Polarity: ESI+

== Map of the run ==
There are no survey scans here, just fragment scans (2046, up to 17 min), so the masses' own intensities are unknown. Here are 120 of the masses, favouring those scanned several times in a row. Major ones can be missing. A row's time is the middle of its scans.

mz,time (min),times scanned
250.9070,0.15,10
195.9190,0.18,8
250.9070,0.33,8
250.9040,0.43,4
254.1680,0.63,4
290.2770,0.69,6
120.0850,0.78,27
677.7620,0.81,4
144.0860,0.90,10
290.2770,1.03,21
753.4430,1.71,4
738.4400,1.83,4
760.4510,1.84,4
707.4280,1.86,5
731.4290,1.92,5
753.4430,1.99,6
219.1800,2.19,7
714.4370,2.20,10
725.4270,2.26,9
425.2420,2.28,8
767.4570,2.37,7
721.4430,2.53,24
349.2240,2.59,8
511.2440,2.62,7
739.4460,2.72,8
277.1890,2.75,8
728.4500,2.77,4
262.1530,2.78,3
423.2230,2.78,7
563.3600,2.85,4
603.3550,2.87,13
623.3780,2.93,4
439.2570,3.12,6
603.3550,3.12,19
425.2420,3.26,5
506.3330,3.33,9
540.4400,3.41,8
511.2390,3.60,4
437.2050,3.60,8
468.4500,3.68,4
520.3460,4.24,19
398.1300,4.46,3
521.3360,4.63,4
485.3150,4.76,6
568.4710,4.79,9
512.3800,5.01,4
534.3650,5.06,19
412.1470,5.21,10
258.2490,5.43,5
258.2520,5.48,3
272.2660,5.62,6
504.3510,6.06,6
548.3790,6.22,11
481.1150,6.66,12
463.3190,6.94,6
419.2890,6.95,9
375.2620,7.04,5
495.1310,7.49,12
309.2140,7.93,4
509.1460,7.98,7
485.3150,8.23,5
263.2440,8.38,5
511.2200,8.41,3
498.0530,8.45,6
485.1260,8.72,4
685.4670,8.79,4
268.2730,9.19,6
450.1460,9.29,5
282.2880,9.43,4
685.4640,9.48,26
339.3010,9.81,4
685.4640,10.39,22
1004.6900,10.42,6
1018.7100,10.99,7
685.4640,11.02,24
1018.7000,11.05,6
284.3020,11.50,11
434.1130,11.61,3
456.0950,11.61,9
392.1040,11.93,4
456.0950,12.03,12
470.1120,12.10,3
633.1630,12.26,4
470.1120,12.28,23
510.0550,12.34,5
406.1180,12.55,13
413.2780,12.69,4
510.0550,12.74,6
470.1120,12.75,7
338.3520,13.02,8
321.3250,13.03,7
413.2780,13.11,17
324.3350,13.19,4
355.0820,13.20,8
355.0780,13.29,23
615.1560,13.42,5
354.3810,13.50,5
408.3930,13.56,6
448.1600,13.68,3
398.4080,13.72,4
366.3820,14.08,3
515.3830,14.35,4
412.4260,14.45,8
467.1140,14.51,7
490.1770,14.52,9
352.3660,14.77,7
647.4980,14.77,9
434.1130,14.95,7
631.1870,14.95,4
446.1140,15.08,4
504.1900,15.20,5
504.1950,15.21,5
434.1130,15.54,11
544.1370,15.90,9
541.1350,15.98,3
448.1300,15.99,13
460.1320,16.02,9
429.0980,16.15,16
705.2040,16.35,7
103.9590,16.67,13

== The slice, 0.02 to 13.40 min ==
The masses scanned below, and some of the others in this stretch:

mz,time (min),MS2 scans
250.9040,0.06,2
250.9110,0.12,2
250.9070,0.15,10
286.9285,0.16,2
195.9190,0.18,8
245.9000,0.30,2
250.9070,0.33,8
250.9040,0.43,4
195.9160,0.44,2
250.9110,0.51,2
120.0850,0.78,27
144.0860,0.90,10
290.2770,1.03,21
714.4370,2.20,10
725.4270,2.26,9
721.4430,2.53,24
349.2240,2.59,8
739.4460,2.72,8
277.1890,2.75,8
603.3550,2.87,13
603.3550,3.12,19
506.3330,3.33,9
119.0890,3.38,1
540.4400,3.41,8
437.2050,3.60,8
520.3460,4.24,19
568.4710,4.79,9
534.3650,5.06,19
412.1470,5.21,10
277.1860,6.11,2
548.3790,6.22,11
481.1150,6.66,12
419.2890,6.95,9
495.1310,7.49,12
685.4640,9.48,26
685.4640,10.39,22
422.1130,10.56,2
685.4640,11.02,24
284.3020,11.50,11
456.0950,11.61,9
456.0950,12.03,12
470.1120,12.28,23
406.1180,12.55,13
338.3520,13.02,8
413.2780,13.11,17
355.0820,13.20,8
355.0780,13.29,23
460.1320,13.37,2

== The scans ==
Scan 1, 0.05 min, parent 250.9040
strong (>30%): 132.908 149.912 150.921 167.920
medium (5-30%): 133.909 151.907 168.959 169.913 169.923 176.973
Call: Likely inorganic or metal-containing ion. Estimated probability 0.80.

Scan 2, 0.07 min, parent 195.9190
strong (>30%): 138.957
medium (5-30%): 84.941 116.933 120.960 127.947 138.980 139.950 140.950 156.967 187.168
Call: Likely inorganic or metal-containing ion. Estimated probability 0.80.

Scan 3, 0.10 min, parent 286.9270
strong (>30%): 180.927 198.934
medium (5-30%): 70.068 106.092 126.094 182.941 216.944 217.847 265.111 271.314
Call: Likely inorganic or metal-containing ion. A better scan would help confirm this. Estimated probability 0.53.

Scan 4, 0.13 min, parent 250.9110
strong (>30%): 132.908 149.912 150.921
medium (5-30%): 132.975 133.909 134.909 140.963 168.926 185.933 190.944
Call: Likely inorganic or metal-containing ion. Estimated probability 0.80.

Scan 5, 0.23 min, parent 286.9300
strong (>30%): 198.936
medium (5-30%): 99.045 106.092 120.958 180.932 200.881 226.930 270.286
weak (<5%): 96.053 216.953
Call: Likely inorganic or metal-containing ion. Estimated probability 0.65.

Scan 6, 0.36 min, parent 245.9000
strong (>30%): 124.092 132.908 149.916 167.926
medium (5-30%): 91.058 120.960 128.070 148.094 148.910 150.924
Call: Likely inorganic or metal-containing ion. Estimated probability 0.65.

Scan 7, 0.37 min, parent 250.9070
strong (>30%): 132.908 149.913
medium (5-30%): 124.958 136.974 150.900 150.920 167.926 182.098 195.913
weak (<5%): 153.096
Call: Likely inorganic or metal-containing ion. Estimated probability 0.80.

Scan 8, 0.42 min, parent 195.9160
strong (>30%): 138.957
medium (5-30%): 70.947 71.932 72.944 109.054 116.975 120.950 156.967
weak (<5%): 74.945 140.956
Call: Likely inorganic or metal-containing ion. Estimated probability 0.80.

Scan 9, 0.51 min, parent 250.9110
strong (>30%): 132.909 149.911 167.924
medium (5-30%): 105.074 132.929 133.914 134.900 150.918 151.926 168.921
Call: Likely inorganic or metal-containing ion. Estimated probability 0.80.

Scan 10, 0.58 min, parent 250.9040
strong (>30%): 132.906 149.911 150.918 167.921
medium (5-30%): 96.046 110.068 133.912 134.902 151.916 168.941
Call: Likely inorganic or metal-containing ion. Estimated probability 0.80.

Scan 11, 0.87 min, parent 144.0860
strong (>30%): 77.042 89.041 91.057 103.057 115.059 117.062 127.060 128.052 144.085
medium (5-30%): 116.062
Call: Tentative composition C7H14NS+. A better scan would help confirm this. Estimated probability 0.72.
Annotated peaks:
  77.042 C3H9S+ loss of C4H5N
  89.041 C4H9S+ loss of C3H5N
  91.057 C4H11S+ loss of C3H3N
  103.057 C5H11S+ loss of C2H3N
  128.052 C6H10NS+ loss of CH4
  144.085 C7H14NS+ precursor

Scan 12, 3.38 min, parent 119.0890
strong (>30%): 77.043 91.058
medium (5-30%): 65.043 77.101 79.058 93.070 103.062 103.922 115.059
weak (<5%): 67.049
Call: Ion C6H15S+, likely [M+H]+ of C6H14S; structure open. A better scan would help confirm this. Estimated probability 0.73.
Structure candidates for C6H14S [M+H]+, most likely first:
  1,1-dimethylthiolane, CS1(C)CCCC1, p=0.06
  CS(C)(C)C1CC1, p=0.05
  not listed, p=0.89
Annotated peaks:
  77.043 C3H9S+ loss of C3H6
  91.058 C4H11S+ loss of C2H4

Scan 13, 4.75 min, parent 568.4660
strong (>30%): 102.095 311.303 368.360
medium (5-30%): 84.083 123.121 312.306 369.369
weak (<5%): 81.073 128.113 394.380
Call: Tentative composition C33H62NO6+. A better scan would help confirm this. Some main peaks are unassigned, so the spectrum may be mixed.

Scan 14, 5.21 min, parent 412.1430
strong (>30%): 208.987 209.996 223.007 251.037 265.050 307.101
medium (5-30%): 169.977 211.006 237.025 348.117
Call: Reads as iron adduct ion (FeC15H34NO6S+). Estimated probability 0.64.

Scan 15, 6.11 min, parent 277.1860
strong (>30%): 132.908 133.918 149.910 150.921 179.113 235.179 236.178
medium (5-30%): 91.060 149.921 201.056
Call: Tentative composition C14H29O3S+. This spectrum alone may not be enough to confirm it. Some main peaks are unassigned, so the spectrum may be mixed.

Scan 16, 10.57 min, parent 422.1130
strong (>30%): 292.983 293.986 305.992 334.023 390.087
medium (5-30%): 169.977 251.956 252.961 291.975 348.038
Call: Reads as iron adduct ion (FeC15H28NO9+). Estimated probability 0.68.

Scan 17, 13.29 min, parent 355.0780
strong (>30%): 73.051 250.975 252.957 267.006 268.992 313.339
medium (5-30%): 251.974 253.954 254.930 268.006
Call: Likely inorganic or metal-containing ion. A better scan would help confirm this. Estimated probability 0.65.

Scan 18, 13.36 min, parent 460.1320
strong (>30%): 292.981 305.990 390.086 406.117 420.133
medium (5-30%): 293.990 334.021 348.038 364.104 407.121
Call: Reads as iron adduct ion (FeC15H34NO9S+). Estimated probability 0.56.

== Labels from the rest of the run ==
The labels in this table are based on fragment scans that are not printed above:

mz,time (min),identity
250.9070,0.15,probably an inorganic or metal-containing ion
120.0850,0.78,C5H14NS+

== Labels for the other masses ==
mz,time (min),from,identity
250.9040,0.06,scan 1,probably an inorganic or metal-containing ion
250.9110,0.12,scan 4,probably an inorganic or metal-containing ion
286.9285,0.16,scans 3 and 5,probably an inorganic or metal-containing ion
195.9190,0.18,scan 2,probably an inorganic or metal-containing ion
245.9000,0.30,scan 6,probably an inorganic or metal-containing ion
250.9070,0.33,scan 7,probably an inorganic or metal-containing ion
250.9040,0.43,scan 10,probably an inorganic or metal-containing ion
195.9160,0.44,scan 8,probably an inorganic or metal-containing ion
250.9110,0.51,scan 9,probably an inorganic or metal-containing ion
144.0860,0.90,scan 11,tentatively C7H14NS+
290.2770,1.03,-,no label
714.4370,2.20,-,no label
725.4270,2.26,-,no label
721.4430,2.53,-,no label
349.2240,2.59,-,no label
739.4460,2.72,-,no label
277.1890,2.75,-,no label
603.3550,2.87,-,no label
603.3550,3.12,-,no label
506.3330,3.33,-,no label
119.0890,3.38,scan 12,probably C6H14S [M+H]+
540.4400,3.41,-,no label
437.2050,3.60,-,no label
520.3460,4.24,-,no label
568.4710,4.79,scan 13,tentatively C33H62NO6+ (the spectrum may be mixed)
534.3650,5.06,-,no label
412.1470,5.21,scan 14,probably an iron adduct ion
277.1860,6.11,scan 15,tentatively C14H29O3S+ (the spectrum may be mixed)
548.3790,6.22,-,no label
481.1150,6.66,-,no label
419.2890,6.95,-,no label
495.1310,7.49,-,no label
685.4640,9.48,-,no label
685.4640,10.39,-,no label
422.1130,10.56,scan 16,probably an iron adduct ion
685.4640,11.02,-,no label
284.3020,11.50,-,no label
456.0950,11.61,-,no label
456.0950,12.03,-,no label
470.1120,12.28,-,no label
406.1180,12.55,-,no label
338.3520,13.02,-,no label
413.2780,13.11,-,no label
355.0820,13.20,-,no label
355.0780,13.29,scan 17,probably an inorganic or metal-containing ion
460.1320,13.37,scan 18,probably an iron adduct ion